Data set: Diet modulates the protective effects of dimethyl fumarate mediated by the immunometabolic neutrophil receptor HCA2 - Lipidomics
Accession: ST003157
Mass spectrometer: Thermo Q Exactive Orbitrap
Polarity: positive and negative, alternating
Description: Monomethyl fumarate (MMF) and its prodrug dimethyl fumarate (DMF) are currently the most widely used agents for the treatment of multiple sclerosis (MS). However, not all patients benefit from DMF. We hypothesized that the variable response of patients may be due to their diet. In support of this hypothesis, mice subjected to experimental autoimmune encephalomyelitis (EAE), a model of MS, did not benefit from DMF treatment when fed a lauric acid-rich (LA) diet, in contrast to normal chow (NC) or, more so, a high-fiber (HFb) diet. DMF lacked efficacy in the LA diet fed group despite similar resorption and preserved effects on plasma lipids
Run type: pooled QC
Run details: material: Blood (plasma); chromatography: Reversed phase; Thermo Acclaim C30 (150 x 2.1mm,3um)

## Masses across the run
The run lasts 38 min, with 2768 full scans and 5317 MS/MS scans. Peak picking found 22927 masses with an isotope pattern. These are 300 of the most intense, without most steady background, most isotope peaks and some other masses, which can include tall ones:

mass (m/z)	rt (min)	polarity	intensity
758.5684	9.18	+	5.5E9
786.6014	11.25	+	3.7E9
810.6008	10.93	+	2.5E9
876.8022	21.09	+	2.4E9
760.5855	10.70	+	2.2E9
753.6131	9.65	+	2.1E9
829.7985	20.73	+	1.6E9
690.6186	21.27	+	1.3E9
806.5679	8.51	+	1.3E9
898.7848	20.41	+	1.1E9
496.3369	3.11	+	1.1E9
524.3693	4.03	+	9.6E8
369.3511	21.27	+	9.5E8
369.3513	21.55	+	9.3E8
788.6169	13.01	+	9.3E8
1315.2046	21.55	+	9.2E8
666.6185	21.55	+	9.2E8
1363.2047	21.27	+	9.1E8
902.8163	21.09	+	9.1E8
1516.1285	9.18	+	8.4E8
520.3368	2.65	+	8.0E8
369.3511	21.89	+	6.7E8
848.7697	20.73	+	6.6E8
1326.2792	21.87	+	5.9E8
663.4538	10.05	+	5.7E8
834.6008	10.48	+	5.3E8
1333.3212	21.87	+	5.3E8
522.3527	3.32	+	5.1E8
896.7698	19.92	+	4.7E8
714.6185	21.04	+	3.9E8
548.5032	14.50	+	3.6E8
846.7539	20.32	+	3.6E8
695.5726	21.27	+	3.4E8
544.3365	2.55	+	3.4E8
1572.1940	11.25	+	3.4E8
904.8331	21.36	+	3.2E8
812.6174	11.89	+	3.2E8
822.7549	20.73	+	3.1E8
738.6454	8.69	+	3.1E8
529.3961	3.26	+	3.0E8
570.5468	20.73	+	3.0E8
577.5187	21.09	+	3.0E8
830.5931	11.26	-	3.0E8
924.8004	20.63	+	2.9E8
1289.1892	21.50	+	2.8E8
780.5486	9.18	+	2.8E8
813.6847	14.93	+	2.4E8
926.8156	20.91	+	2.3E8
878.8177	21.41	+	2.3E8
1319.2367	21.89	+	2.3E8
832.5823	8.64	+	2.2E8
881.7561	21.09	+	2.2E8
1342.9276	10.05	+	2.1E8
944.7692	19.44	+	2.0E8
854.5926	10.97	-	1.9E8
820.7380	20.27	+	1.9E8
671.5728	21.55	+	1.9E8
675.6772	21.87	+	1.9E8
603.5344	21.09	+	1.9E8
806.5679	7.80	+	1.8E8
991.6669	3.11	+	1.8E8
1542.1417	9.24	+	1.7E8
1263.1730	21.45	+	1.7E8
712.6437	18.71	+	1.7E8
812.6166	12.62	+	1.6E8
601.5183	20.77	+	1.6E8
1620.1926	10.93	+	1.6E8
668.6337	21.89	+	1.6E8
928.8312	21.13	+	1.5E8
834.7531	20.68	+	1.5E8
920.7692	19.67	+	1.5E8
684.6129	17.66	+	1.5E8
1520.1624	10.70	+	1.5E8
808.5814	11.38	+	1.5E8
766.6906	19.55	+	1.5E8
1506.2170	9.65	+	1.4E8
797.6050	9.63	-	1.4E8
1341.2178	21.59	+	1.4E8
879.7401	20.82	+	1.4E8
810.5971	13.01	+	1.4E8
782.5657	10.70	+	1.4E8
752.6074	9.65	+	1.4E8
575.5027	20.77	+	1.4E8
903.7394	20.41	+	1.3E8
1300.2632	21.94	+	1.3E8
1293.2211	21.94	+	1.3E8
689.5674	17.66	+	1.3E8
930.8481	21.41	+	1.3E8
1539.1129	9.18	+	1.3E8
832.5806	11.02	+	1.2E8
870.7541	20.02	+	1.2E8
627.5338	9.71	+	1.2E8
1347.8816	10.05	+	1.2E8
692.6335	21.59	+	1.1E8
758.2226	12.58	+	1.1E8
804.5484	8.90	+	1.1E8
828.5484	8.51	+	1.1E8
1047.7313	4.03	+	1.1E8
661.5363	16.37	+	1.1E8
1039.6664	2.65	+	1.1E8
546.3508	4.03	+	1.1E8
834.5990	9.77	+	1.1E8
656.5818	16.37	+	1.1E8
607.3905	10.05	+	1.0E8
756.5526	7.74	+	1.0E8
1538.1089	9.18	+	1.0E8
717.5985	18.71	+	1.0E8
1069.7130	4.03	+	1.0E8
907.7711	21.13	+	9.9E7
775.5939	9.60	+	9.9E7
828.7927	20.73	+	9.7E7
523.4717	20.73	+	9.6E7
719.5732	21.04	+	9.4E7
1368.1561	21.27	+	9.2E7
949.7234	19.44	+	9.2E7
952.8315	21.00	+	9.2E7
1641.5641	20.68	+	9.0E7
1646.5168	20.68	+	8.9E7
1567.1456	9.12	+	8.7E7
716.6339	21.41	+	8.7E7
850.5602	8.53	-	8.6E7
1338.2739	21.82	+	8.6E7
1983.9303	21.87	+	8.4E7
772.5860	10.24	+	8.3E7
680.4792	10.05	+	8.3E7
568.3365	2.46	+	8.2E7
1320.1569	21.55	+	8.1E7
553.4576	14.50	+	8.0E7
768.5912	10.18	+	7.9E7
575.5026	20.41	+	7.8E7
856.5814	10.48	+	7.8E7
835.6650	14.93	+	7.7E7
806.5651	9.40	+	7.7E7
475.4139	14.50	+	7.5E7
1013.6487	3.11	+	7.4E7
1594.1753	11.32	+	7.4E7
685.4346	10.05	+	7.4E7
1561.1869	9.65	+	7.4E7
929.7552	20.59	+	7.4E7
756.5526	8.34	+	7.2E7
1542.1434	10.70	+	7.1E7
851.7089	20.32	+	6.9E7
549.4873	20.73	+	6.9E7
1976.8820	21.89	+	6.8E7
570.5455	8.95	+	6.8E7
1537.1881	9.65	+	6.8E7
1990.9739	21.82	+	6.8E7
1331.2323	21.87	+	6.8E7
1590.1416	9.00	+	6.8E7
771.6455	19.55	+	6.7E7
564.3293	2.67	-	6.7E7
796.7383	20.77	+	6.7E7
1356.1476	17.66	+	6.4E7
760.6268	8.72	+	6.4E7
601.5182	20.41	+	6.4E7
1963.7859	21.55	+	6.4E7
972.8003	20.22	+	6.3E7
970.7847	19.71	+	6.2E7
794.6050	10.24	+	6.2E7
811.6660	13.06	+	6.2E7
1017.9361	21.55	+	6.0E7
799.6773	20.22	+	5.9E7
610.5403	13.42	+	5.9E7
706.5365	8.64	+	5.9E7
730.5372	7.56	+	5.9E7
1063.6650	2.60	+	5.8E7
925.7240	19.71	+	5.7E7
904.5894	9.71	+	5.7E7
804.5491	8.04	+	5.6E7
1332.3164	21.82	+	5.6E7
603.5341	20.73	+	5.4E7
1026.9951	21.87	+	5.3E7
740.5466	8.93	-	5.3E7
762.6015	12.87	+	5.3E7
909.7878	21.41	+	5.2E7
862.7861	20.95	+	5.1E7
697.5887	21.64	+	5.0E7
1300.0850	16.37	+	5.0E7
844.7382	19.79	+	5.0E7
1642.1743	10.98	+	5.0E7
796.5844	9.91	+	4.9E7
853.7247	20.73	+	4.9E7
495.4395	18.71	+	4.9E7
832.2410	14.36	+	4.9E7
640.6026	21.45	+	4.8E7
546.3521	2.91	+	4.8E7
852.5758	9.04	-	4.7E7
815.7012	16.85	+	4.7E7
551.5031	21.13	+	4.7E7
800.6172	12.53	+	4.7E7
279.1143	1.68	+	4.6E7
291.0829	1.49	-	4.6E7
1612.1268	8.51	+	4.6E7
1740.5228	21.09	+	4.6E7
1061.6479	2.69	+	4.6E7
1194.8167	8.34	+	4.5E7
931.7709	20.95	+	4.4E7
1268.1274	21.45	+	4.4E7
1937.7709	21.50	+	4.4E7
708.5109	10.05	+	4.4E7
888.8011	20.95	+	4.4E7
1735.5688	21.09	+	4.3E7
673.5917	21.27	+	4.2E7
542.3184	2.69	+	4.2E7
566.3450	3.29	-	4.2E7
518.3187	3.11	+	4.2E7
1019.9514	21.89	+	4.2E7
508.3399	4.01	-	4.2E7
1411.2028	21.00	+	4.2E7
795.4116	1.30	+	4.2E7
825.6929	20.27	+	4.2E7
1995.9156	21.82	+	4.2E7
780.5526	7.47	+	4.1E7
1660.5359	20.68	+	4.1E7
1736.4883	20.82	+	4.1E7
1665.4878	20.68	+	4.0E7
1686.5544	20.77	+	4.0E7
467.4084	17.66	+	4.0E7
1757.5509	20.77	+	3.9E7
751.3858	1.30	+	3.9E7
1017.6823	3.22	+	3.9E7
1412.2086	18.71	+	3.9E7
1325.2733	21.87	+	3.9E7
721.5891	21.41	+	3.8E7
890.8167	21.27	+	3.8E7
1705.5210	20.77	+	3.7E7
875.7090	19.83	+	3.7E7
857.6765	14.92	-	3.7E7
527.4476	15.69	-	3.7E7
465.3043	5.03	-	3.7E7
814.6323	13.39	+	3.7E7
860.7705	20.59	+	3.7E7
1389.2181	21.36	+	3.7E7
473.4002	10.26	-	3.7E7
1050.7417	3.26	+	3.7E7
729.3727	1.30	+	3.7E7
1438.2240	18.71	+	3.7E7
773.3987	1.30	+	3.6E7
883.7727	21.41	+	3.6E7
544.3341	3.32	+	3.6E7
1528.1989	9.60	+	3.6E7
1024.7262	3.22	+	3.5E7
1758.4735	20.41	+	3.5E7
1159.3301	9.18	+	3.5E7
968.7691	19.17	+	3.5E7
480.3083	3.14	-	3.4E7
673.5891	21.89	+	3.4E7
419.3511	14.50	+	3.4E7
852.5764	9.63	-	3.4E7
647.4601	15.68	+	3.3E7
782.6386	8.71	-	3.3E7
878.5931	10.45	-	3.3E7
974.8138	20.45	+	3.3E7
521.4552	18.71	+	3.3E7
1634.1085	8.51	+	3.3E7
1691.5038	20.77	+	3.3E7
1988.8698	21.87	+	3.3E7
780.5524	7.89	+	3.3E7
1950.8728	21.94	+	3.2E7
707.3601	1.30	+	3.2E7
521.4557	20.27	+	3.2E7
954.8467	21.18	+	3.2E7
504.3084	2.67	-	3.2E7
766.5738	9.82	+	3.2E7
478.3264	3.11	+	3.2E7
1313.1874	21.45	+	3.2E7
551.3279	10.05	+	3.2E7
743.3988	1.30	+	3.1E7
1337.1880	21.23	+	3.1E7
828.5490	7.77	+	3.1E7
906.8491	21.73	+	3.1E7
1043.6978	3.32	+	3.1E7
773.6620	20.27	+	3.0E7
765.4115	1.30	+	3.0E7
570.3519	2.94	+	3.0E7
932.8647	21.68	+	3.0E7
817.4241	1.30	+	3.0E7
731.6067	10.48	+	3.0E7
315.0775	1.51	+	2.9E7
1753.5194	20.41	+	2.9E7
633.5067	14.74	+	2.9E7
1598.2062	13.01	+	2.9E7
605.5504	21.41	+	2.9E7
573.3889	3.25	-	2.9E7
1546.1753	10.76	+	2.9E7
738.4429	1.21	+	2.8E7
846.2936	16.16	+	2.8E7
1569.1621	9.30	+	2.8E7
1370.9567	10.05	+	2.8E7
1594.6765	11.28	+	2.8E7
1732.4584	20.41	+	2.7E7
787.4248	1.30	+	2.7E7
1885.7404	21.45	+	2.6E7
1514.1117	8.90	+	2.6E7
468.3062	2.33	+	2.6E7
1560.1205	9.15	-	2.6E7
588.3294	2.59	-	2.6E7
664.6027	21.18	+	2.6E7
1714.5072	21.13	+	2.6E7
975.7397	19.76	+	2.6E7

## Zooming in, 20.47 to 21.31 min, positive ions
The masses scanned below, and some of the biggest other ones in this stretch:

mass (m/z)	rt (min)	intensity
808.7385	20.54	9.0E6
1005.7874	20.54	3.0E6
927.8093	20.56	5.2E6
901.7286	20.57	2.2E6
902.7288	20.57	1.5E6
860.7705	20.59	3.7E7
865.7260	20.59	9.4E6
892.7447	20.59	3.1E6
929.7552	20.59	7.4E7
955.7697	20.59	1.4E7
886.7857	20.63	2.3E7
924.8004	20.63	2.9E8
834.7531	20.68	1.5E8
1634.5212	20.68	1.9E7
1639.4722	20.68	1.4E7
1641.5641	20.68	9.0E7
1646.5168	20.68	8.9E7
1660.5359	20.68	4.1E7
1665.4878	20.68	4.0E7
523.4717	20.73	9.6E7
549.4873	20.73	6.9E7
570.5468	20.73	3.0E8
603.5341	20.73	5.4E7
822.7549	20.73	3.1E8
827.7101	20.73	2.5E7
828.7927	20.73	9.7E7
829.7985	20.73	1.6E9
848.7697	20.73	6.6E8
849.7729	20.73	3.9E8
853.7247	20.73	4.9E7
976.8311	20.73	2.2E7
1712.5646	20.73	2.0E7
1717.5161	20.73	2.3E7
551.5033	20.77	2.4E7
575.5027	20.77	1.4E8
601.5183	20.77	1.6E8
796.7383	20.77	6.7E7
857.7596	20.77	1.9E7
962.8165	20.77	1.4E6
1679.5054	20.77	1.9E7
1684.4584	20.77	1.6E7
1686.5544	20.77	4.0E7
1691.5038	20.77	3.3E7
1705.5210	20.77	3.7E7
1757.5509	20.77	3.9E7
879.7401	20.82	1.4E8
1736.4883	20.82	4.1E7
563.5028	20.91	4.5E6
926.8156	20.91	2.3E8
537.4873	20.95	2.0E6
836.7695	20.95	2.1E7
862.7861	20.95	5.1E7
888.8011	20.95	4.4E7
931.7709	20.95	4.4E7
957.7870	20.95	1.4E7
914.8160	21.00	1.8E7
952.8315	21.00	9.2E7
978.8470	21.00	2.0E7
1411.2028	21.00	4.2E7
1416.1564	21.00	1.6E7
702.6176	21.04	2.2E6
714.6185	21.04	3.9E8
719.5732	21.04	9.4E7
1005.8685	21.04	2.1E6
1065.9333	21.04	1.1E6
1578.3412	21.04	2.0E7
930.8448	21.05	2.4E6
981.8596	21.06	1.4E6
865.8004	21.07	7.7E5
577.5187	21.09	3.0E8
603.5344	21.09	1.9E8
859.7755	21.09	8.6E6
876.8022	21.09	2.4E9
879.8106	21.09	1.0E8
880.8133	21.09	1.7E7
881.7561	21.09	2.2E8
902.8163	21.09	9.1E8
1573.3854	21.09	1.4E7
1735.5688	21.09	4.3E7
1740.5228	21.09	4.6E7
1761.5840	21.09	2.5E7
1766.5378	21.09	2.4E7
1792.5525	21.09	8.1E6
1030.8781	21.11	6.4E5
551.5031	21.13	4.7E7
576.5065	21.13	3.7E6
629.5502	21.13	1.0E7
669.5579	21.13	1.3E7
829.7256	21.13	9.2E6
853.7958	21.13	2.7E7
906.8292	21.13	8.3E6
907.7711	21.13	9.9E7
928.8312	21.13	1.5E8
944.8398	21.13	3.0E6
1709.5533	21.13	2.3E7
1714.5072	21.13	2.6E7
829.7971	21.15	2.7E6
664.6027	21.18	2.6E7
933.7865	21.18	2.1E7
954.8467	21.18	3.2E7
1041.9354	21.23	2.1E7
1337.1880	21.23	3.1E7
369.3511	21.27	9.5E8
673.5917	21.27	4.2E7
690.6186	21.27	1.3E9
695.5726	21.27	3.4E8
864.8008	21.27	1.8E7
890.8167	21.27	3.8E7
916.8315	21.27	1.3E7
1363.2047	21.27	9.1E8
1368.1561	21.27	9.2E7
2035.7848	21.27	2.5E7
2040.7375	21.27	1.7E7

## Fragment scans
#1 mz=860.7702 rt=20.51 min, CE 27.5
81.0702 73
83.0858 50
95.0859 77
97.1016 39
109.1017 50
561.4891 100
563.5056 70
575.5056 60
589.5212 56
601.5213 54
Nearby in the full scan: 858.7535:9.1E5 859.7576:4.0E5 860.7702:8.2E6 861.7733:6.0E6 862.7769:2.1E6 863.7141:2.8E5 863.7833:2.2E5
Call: Level 3: TG 51:3 | C54H98O6 | [M+NH4]+.
Peaks: 601.5213: C39H69O4+ | 589.5212: C38H69O4+ | 575.5056: C37H67O4+ | 563.5056: C36H67O4+ | 561.4891: C36H65O4+ | 109.1017: C8H13+ | 97.1016: C7H13+ | 95.0859: C7H11+ | 83.0858: C6H11+ | 81.0702: C6H9+

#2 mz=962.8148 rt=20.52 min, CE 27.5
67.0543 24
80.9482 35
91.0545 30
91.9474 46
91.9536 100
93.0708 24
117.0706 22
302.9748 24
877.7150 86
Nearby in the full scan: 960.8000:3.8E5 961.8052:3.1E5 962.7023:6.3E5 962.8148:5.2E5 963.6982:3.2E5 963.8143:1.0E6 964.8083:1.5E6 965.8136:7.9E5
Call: Formula: undetermined. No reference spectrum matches. The spectrum may be mixed.

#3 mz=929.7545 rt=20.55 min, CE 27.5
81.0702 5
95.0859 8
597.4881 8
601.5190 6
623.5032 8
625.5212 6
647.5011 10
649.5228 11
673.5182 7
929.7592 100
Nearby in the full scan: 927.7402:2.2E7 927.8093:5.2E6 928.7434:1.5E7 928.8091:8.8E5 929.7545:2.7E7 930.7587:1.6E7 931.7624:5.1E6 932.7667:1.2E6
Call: Ion formula probably C59H102NaO6+.
Peaks: 929.7592: C59H102NaO6+ precursor | 673.5182: C43H70NaO4+ | 647.5011: C41H68NaO4+ | 95.0859: C7H11+ | 81.0702: C6H9+

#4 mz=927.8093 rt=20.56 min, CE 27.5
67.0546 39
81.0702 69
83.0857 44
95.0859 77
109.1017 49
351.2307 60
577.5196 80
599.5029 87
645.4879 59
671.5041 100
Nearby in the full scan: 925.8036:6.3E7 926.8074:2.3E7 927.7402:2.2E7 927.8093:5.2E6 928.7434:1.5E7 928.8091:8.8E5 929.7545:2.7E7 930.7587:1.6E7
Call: The ion is C58H107N2O6+. Another ion of the same compound would help confirm this. The spectrum may be mixed.
Peaks: 645.4879: C38H65N2O6+ | 109.1017: C8H13+ | 95.0859: C7H11+ | 83.0857: C6H11+ | 81.0702: C6H9+ | 67.0546: C5H7+

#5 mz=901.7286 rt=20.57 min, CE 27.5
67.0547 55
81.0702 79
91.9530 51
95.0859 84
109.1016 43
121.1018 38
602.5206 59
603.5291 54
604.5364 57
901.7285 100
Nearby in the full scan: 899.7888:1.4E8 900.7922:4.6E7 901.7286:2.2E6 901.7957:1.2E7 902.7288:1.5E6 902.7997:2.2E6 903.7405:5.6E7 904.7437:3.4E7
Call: Ion formula probably C57H98NaO6+. The spectrum may be mixed.
Peaks: 901.7285: C57H98NaO6+ precursor | 121.1018: C9H13+ | 109.1016: C8H13+ | 95.0859: C7H11+ | 81.0702: C6H9+ | 67.0547: C5H7+

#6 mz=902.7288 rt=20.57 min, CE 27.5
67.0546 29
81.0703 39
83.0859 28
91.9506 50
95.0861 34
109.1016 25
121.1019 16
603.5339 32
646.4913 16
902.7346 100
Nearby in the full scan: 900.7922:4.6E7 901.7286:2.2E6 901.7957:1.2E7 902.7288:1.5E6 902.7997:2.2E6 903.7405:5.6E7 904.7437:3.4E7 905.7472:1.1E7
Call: Formula: undetermined. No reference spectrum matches. The spectrum may be mixed.

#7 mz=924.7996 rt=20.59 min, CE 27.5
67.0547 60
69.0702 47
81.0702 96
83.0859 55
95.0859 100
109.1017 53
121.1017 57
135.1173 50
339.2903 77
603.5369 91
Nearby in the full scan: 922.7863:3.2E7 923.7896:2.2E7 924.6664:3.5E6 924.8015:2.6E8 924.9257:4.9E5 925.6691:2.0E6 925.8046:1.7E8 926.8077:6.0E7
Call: Level 3: TG 56:6 | C59H102O6 | [M+NH4]+.
Peaks: 603.5369: C39H71O4+ | 339.2903: C21H39O3+ | 135.1173: C10H15+ | 121.1017: C9H13+ | 109.1017: C8H13+ | 95.0859: C7H11+ | 83.0859: C6H11+ | 81.0702: C6H9+ | 69.0702: C5H9+ | 67.0547: C5H7+

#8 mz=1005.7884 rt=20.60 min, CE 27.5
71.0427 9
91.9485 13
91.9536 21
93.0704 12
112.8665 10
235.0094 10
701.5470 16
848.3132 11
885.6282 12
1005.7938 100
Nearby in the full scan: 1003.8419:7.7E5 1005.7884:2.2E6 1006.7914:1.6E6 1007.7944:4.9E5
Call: Ion formula probably C65H106NaO6+. Another ion of the same compound would help confirm this.

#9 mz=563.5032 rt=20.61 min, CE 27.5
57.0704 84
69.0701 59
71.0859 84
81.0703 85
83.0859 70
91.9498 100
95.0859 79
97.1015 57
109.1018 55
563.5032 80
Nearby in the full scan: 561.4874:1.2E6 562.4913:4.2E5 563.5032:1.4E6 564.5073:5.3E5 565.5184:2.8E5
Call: Ion formula probably C36H67O4+.
Peaks: 563.5032: C36H67O4+ precursor | 109.1018: C8H13+ | 97.1015: C7H13+ | 95.0859: C7H11+ | 83.0859: C6H11+ | 81.0703: C6H9+ | 71.0859: C5H11+ | 69.0701: C5H9+ | 57.0704: C4H9+

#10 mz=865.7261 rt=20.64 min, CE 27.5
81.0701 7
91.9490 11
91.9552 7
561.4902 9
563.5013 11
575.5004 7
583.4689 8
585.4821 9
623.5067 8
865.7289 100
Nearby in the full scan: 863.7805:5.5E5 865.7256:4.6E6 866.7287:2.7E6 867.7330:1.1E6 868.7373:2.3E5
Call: Elutes with scan 1, and the two masses fit one molecule, C54H98O6, as [M+NH4]+ there and [M+Na]+ here. The ion is then C54H98NaO6+.
Peaks: 865.7289: C54H98NaO6+ precursor | 623.5067: C39H68NaO4+ | 583.4689: C36H64NaO4+ | 575.5004: C35H68NaO4+ | 563.5013: C34H68NaO4+ | 81.0701: C6H9+

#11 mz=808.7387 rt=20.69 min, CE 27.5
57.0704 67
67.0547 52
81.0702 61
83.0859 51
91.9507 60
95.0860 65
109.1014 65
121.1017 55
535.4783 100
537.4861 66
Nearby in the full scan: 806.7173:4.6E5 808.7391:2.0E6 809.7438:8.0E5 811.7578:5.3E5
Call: triacylglycerol; TG 47:1; C50H94O6; [M+NH4]+.
Peaks: 537.4861: C34H65O4+ | 121.1017: C9H13+ | 109.1014: C8H13+ | 95.0860: C7H11+ | 83.0859: C6H11+ | 81.0702: C6H9+ | 67.0547: C5H7+ | 57.0704: C4H9+

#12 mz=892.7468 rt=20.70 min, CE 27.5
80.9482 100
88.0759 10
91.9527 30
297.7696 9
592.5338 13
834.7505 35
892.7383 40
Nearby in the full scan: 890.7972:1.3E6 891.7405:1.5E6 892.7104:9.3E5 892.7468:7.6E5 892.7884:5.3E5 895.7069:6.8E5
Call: Ion formula probably C56H100NaO6+. What was isolated is the M+1 isotope of that ion. The spectrum may be mixed.

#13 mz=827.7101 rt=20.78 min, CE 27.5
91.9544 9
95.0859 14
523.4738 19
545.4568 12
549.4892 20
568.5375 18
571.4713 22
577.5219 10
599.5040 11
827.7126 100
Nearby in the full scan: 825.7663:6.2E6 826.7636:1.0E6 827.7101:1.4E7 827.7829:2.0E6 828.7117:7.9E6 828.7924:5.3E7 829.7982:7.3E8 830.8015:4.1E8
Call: Likely formula C51H96O6 ([M+Na]+, ion C51H96NaO6+). Class: Glycerolipids.
Peaks: 827.7126: C51H96NaO6+ precursor | 599.5040: C37H68NaO4+ | 571.4713: C35H64NaO4+ | 95.0859: C7H11+

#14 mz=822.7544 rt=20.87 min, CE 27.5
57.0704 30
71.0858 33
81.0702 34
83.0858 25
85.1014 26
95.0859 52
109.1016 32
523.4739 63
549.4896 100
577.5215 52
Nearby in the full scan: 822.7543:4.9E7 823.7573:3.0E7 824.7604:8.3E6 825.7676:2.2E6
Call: Appears at about the same time as scan 13, and the two masses fit one molecule, C51H96O6, as [M+Na]+ there and [M+NH4]+ here. triacylglycerol; TG 48:1; C51H96O6; [M+NH4]+.
Peaks: 577.5215: C37H69O4+ | 549.4896: C35H65O4+ | 523.4739: C33H63O4+ | 109.1016: C8H13+ | 95.0859: C7H11+ | 85.1014: C6H13+ | 83.0858: C6H11+ | 81.0702: C6H9+ | 71.0858: C5H11+ | 57.0704: C4H9+

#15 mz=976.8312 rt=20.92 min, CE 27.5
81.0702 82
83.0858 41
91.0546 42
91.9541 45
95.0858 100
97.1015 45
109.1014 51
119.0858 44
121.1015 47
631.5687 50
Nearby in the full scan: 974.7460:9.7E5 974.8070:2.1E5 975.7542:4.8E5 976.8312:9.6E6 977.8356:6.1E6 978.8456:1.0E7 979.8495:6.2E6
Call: The ion is C63H110NO6+. Class: Glycerolipids.
Peaks: 631.5687: C41H75O4+ | 121.1015: C9H13+ | 119.0858: C9H11+ | 109.1014: C8H13+ | 97.1015: C7H13+ | 95.0858: C7H11+ | 91.0546: C7H7+ | 83.0858: C6H11+ | 81.0702: C6H9+

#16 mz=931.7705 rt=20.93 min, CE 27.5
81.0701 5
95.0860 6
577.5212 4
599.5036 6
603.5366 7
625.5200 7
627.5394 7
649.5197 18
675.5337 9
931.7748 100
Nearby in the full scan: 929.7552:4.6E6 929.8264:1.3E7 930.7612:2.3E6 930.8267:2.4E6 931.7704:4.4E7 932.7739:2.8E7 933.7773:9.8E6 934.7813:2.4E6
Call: Likely formula C59H104O6 ([M+Na]+, ion C59H104NaO6+). Class: Glycerolipids.
Peaks: 931.7748: C59H104NaO6+ precursor | 675.5337: C43H72NaO4+ | 627.5394: C41H71O4+ | 95.0860: C7H11+ | 81.0701: C6H9+

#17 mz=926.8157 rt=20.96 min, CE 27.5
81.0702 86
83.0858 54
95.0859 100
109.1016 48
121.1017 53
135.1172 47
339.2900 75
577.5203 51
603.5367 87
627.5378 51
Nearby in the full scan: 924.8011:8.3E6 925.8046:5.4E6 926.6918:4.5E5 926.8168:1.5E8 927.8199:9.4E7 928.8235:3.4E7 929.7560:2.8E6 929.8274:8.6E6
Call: Comes out with scan 16, and together they fit one molecule, C59H104O6, as [M+Na]+ there and [M+NH4]+ here. Level 3: TG 56:5 | C59H104O6 | [M+NH4]+.
Peaks: 627.5378: C41H71O4+ | 603.5367: C39H71O4+ | 577.5203: C37H69O4+ | 339.2900: C21H39O3+ | 135.1172: C10H15+ | 121.1017: C9H13+ | 109.1016: C8H13+ | 95.0859: C7H11+ | 83.0858: C6H11+ | 81.0702: C6H9+

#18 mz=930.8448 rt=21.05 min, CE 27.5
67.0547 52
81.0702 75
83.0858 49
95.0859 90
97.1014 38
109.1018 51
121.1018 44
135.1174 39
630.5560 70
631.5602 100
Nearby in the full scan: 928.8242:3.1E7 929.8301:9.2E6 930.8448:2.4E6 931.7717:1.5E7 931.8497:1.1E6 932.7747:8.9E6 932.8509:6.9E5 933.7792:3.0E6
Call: Ion formula probably C59H112NO6+.
Peaks: 135.1174: C10H15+ | 121.1018: C9H13+ | 109.1018: C8H13+ | 97.1014: C7H13+ | 95.0859: C7H11+ | 83.0858: C6H11+ | 81.0702: C6H9+ | 67.0547: C5H7+

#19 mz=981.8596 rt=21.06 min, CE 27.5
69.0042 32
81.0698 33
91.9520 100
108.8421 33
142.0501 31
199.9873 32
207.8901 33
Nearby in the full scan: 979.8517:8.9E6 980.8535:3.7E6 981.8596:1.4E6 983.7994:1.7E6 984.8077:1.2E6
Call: Ion formula probably C62H113N2O6+. Another ion of the same compound would help confirm this. Some main peaks are unassigned, so the spectrum may be mixed.

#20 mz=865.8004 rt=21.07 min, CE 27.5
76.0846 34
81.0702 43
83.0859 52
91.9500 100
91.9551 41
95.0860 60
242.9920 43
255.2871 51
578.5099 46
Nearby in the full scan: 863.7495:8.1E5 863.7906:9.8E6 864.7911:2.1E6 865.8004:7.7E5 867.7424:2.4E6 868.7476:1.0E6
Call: Ion formula probably C53H105N2O6+. Another ion of the same compound would help confirm this.

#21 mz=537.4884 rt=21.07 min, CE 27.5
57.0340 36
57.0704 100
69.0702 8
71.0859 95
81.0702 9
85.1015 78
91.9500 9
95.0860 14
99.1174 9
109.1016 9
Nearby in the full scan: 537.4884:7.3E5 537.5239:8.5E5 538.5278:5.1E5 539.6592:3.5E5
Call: Ion formula probably C34H65O4+. The spectrum may be mixed.
Peaks: 109.1016: C8H13+ | 99.1174: C7H15+ | 95.0860: C7H11+ | 85.1015: C6H13+ | 81.0702: C6H9+ | 71.0859: C5H11+ | 69.0702: C5H9+ | 57.0704: C4H9+ | 57.0340: C3H5O+

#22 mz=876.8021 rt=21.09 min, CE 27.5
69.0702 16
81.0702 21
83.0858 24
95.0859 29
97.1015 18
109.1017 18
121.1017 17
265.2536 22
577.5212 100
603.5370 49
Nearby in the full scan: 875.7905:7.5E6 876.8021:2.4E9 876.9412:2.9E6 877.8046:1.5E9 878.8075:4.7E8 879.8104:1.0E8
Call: triacylglycerol; TG 52:2; C55H102O6; [M+NH4]+. Sum composition; the individual chains are not resolved.
Peaks: 603.5370: C39H71O4+ | 577.5212: C37H69O4+ | 265.2536: C18H33O+ | 121.1017: C9H13+ | 109.1017: C8H13+ | 97.1015: C7H13+ | 95.0859: C7H11+ | 83.0858: C6H11+ | 81.0702: C6H9+ | 69.0702: C5H9+

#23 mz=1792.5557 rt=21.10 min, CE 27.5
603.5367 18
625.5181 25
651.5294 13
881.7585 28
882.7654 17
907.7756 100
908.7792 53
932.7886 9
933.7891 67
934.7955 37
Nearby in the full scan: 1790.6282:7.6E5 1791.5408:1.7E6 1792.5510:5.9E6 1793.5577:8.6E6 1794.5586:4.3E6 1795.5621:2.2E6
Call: The ion is C114H208NaO12+. Another ion of the same compound would help confirm this. Some main peaks are unassigned, so the spectrum may be mixed.

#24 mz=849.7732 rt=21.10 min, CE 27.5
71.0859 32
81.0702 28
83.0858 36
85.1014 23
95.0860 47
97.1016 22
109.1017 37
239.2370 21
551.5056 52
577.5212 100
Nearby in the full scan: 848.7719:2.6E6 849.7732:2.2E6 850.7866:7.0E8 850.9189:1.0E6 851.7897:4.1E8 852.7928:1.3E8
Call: Ion formula probably C53H102NO6+.

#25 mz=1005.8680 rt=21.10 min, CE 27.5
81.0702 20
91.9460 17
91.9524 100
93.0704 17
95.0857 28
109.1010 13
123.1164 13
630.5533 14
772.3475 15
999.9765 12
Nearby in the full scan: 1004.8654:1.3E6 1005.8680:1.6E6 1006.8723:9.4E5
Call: Ion formula probably C65H114NO6+. What was isolated is the M+1 isotope of that ion.

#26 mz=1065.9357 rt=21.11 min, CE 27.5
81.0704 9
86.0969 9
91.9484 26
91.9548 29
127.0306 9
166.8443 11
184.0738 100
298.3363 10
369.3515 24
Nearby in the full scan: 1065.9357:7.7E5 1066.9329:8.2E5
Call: Formula: undetermined. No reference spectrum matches.

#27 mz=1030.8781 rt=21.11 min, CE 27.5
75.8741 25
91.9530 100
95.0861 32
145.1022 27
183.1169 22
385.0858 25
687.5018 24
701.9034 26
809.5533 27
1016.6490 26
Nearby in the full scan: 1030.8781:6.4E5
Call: Ion formula probably C67H116NO6+. Some main peaks are unassigned, so the spectrum may be mixed.

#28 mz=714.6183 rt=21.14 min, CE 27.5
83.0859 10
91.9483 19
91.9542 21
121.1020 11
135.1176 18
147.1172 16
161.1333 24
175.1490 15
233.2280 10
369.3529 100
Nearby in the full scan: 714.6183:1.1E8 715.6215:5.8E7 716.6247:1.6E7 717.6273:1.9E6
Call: cholesteryl ester; CE 22:6; C49H76O2; [M+NH4]+.
Peaks: 369.3529: C27H45+ | 233.2280: C17H29+ | 175.1490: C13H19+ | 161.1333: C12H17+ | 147.1172: C11H15+ | 135.1176: C10H15+ | 121.1020: C9H13+ | 83.0859: C6H11+

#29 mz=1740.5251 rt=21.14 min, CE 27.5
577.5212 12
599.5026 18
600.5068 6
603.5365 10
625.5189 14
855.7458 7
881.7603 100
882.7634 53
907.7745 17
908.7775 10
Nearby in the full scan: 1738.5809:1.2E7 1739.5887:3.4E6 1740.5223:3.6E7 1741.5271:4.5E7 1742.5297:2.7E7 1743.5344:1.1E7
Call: Elutes with scan 22, and together they fit one molecule, C55H102O6, as [M+NH4]+ there and [2M+Na]+ here. So this ion is probably C110H204NaO12+.

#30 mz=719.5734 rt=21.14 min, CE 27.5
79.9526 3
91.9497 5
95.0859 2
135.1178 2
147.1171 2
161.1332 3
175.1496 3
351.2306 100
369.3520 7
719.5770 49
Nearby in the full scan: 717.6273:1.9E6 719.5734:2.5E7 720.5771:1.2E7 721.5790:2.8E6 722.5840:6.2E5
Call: Appears at about the same time as scan 28, and together they fit one molecule, C49H76O2, as [M+NH4]+ there and [M+Na]+ here. Likely the lipid CE 22:6 (C49H76O2, [M+Na]+).
Peaks: 719.5770: C49H76NaO2+ precursor | 351.2306: C22H32NaO2+

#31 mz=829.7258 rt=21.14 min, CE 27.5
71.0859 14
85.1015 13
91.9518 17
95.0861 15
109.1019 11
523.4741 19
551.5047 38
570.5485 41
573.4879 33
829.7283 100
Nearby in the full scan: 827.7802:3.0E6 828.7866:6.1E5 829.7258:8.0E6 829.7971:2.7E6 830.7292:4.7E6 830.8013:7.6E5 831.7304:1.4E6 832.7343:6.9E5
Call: Ion formula probably C51H98NaO6+.
Peaks: 829.7283: C51H98NaO6+ precursor | 573.4879: C35H66NaO4+ | 109.1019: C8H13+ | 95.0861: C7H11+ | 85.1015: C6H13+ | 71.0859: C5H11+

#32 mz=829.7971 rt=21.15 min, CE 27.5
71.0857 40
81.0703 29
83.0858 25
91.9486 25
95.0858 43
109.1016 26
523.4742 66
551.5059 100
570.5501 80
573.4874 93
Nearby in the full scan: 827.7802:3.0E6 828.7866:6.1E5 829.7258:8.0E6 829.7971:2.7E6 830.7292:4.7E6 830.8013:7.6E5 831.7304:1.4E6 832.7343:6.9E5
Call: Formula: undetermined. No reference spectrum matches. The spectrum may be mixed.

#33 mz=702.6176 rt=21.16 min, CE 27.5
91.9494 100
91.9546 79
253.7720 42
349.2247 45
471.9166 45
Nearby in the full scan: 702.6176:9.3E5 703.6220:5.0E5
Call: The ion is C48H80NO2+. A better scan would help confirm this. Some main peaks are unassigned, so the spectrum may be mixed.

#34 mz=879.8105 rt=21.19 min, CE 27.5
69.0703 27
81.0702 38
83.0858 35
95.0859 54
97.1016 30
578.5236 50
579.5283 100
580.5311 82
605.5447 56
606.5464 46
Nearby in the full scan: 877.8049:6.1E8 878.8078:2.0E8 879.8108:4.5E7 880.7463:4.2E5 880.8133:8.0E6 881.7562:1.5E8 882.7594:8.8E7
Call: Ion formula probably C54H107N2O6+. Another ion of the same compound would help confirm this.
Peaks: 606.5464: C38H72NO4+ | 605.5447: C34H73N2O6+ | 580.5311: C36H70NO4+ | 97.1016: C7H13+ | 95.0859: C7H11+ | 83.0858: C6H11+ | 81.0702: C6H9+ | 69.0703: C5H9+

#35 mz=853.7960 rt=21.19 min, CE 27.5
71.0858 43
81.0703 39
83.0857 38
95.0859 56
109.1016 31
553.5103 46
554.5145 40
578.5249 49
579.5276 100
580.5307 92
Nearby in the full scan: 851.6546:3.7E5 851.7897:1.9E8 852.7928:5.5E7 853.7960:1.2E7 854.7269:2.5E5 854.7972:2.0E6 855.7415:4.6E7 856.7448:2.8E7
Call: Ion formula probably C52H105N2O6+. Another ion of the same compound would help confirm this.
Peaks: 580.5307: C36H70NO4+ | 554.5145: C34H68NO4+ | 109.1016: C8H13+ | 95.0859: C7H11+ | 83.0857: C6H11+ | 81.0703: C6H9+ | 71.0858: C5H11+

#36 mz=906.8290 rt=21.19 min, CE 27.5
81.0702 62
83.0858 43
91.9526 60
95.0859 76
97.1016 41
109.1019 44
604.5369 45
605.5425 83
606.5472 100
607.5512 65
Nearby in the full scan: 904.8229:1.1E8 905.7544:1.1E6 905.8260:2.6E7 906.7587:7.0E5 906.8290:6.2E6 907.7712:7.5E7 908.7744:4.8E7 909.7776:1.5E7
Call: Formula: undetermined. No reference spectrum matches.

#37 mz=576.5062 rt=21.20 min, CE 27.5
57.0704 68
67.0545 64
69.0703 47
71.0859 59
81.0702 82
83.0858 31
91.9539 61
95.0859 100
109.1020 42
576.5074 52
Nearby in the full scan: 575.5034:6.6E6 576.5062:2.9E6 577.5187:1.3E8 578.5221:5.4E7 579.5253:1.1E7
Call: Formula: undetermined. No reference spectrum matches.

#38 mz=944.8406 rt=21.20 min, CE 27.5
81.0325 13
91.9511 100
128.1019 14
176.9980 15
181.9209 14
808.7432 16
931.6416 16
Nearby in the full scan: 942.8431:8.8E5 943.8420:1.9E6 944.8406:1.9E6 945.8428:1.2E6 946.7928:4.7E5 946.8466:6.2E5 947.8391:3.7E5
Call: Ion formula probably C60H112NO6+. What was isolated is the M+2 isotope of that ion.

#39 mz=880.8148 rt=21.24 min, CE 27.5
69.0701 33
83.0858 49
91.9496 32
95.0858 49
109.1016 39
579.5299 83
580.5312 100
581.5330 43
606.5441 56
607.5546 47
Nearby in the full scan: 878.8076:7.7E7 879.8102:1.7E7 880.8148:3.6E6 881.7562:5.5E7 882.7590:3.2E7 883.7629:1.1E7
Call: Formula: undetermined. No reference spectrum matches.

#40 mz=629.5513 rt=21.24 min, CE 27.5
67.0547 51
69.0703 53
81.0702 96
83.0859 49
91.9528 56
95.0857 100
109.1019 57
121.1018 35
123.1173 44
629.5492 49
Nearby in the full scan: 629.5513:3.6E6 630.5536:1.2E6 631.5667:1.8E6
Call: Ion formula probably C41H73O4+.
Peaks: 629.5492: C41H73O4+ precursor | 123.1173: C9H15+ | 121.1018: C9H13+ | 109.1019: C8H13+ | 95.0857: C7H11+ | 83.0859: C6H11+ | 81.0702: C6H9+ | 69.0703: C5H9+ | 67.0547: C5H7+

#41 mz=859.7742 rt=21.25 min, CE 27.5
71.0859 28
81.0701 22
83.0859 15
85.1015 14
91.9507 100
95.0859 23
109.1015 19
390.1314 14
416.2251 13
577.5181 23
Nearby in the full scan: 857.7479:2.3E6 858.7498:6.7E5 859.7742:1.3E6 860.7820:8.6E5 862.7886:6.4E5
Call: Comes out with scan 22, and the two masses fit one molecule, C55H102O6, as [M+NH4]+ there and [M+H]+ here. The ion is then C55H103O6+.
Peaks: 577.5181: C37H69O4+ | 109.1015: C8H13+ | 95.0859: C7H11+ | 85.1015: C6H13+ | 83.0859: C6H11+ | 81.0701: C6H9+ | 71.0859: C5H11+

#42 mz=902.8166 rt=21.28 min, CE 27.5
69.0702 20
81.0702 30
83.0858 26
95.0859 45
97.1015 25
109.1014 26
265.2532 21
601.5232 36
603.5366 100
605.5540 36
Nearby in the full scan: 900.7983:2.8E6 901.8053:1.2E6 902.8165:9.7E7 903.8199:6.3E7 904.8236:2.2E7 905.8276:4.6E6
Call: [M+NH4]+ of TG 54:3, C57H104O6 (rule-based lipid annotation).
Peaks: 605.5540: C39H73O4+ | 603.5366: C39H71O4+ | 601.5232: C39H69O4+ | 265.2532: C18H33O+ | 109.1014: C8H13+ | 97.1015: C7H13+ | 95.0859: C7H11+ | 83.0858: C6H11+ | 81.0702: C6H9+ | 69.0702: C5H9+

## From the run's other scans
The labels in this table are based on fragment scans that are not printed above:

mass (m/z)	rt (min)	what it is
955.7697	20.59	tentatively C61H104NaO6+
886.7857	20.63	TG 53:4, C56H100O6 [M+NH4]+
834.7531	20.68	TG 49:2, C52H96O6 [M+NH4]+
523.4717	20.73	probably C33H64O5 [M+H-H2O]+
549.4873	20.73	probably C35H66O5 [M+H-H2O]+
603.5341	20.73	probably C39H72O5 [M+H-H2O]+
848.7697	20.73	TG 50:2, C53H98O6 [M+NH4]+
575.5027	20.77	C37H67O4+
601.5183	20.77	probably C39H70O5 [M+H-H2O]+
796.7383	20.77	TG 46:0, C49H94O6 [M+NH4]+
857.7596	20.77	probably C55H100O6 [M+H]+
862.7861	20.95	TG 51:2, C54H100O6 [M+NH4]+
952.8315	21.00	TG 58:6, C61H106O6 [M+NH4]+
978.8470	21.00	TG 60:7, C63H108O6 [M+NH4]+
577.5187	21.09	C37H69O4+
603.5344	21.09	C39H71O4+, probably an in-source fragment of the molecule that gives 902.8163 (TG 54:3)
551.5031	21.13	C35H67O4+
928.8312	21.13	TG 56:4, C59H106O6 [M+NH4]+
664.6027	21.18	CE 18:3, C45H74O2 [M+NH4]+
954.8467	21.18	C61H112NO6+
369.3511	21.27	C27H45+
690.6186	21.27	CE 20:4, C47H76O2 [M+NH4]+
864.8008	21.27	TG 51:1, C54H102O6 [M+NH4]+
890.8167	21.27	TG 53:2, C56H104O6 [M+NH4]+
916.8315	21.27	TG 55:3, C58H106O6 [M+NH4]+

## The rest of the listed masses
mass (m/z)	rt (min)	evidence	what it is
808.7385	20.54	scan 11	TG 47:1, C50H94O6 [M+NH4]+
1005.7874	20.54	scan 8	tentatively C65H106NaO6+
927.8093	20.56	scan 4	probably C58H107N2O6+ (the spectrum may be mixed)
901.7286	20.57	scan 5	tentatively C57H98NaO6+ (the spectrum may be mixed)
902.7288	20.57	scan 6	unassigned
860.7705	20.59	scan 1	TG 51:3, C54H98O6 [M+NH4]+
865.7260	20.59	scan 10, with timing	probably [M+Na]+ of the molecule that gives 860.7705 (TG 51:3)
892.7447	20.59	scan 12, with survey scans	probably an isotope peak of 891.7414
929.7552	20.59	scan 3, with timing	probably [M+Na]+ of the molecule that gives 924.8004 (TG 56:6)
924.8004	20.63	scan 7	TG 56:6, C59H102O6 [M+NH4]+
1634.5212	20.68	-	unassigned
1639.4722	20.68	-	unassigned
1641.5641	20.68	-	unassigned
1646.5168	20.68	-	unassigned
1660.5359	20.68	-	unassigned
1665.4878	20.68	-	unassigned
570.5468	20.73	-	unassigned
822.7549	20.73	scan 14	TG 48:1, C51H96O6 [M+NH4]+
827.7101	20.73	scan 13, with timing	probably [M+Na]+ of the molecule that gives 822.7549 (TG 48:1)
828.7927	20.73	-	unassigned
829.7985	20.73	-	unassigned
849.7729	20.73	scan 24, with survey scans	probably an isotope peak of 848.7697
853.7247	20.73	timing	probably [M+Na]+ of the molecule that gives 848.7697 (TG 50:2)
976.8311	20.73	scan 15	C63H110NO6+
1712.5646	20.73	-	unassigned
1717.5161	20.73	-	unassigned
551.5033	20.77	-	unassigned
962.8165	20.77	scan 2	unassigned
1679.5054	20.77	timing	probably [2M+NH4]+ of the molecule that gives 848.7697 (TG 50:2)
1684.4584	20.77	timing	probably [2M+Na]+ of the molecule that gives 848.7697 (TG 50:2)
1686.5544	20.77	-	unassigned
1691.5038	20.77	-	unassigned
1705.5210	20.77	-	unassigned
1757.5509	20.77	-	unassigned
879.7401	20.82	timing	probably [M+Na]+ of the molecule that gives 857.7596 (C55H100O6)
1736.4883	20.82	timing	probably [2M+Na]+ of the molecule that gives 857.7596 (C55H100O6)
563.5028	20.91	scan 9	tentatively C36H67O4+
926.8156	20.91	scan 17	TG 56:5, C59H104O6 [M+NH4]+
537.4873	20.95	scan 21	tentatively C34H65O4+ (the spectrum may be mixed)
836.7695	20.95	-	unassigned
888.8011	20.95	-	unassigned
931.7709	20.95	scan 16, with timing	probably [M+Na]+ of the molecule that gives 926.8156 (TG 56:5)
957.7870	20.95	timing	probably [M+Na]+ of the molecule that gives 952.8315 (TG 58:6)
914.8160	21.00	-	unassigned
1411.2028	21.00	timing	probably [2M+NH4]+ of the molecule that gives 714.6185 (CE 22:6)
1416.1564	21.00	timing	probably [2M+Na]+ of the molecule that gives 714.6185 (CE 22:6)
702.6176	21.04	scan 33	probably C48H80NO2+ (the spectrum may be mixed)
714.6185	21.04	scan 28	CE 22:6, C49H76O2 [M+NH4]+
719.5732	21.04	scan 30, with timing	probably [M+Na]+ of the molecule that gives 714.6185 (CE 22:6)
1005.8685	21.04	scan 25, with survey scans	probably an isotope peak of 1004.8635
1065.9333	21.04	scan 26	unassigned
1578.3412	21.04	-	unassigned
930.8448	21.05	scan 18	tentatively C59H112NO6+
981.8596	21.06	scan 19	tentatively C62H113N2O6+ (the spectrum may be mixed)
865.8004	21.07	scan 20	tentatively C53H105N2O6+
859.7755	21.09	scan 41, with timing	probably [M+H]+ of the molecule that gives 876.8022 (TG 52:2)
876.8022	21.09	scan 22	TG 52:2, C55H102O6 [M+NH4]+
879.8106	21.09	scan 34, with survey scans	probably an isotope peak of 876.8022, and not the ion that its scan alone suggests
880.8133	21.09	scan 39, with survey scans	probably an isotope peak of 876.8022
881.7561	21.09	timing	probably [M+Na]+ of the molecule that gives 876.8022 (TG 52:2)
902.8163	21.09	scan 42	TG 54:3, C57H104O6 [M+NH4]+
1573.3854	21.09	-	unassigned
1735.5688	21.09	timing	probably [2M+NH4]+ of the molecule that gives 876.8022 (TG 52:2)
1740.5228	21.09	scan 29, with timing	probably [2M+Na]+ of the molecule that gives 876.8022 (TG 52:2)
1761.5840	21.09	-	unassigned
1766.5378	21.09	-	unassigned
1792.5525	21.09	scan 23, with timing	probably [2M+Na]+ of the molecule that gives 902.8163 (TG 54:3)
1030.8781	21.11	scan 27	tentatively C67H116NO6+ (the spectrum may be mixed)
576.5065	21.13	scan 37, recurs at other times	unassigned (perhaps background, or a peak's tail)
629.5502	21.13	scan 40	tentatively C41H73O4+
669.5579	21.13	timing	probably [M+Na]+ of the molecule that gives 664.6027 (CE 18:3)
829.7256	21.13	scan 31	tentatively C51H98NaO6+
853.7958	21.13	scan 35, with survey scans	probably an isotope peak of 850.7864, and not the ion that its scan alone suggests
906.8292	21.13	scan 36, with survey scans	probably an isotope peak of 902.8163
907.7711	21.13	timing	probably [M+Na]+ of the molecule that gives 902.8163 (TG 54:3)
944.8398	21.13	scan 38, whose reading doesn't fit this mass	unassigned
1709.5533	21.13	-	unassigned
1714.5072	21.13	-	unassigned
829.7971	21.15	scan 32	unassigned
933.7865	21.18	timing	probably [M+Na]+ of the molecule that gives 928.8312 (TG 56:4)
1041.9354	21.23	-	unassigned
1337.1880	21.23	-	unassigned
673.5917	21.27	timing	probably [M+H]+ of the molecule that gives 690.6186 (CE 20:4)
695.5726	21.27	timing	probably [M+Na]+ of the molecule that gives 690.6186 (CE 20:4)
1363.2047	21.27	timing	probably [2M+NH4]+ of the molecule that gives 690.6186 (CE 20:4)
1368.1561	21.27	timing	probably [2M+Na]+ of the molecule that gives 690.6186 (CE 20:4)
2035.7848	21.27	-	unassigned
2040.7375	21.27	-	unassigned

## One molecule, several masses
- At 20.59 min, 2 masses probably come from one molecule, TG 51:3 (C54H98O6): 860.7705 [M+NH4]+ and 865.7260 [M+Na]+.
- At 20.63 min, 2 masses probably come from one molecule, TG 56:6 (C59H102O6): 924.8004 [M+NH4]+ and 929.7552 [M+Na]+.
- At 20.73 min, 2 masses probably come from one molecule, TG 48:1 (C51H96O6): 822.7549 [M+NH4]+ and 827.7101 [M+Na]+.
- At 20.73 min, 4 masses probably come from one molecule, TG 50:2 (C53H98O6): 848.7697 [M+NH4]+, 853.7247 [M+Na]+, 1684.4584 [2M+Na]+ and 1679.5054 [2M+NH4]+.
- At 20.77 min, 3 masses probably come from one molecule, C55H100O6: 857.7596 [M+H]+, 879.7401 [M+Na]+ and 1736.4883 [2M+Na]+.
- At 20.91 min, 2 masses probably come from one molecule, TG 56:5 (C59H104O6): 926.8156 [M+NH4]+ and 931.7709 [M+Na]+.
- At 21.00 min, 2 masses probably come from one molecule, TG 58:6 (C61H106O6): 952.8315 [M+NH4]+ and 957.7870 [M+Na]+.
- At 21.04 min, 4 masses probably come from one molecule, CE 22:6 (C49H76O2): 714.6185 [M+NH4]+, 719.5732 [M+Na]+, 1416.1564 [2M+Na]+ and 1411.2028 [2M+NH4]+.
- At 21.09 min, 5 masses probably come from one molecule, TG 52:2 (C55H102O6): 876.8022 [M+NH4]+, 859.7755 [M+H]+, 881.7561 [M+Na]+, 1740.5228 [2M+Na]+ and 1735.5688 [2M+NH4]+.
- At 21.09 min, 4 masses probably come from one molecule, TG 54:3 (C57H104O6): 902.8163 [M+NH4]+, 907.7711 [M+Na]+, 1792.5525 [2M+Na]+ and 603.5344 fragment.
- At 21.13 min, 2 masses probably come from one molecule, TG 56:4 (C59H106O6): 928.8312 [M+NH4]+ and 933.7865 [M+Na]+.
- At 21.18 min, 2 masses probably come from one molecule, CE 18:3 (C45H74O2): 664.6027 [M+NH4]+ and 669.5579 [M+Na]+.
- At 21.27 min, 5 masses probably come from one molecule, CE 20:4 (C47H76O2): 690.6186 [M+NH4]+, 673.5917 [M+H]+, 695.5726 [M+Na]+, 1368.1561 [2M+Na]+ and 1363.2047 [2M+NH4]+.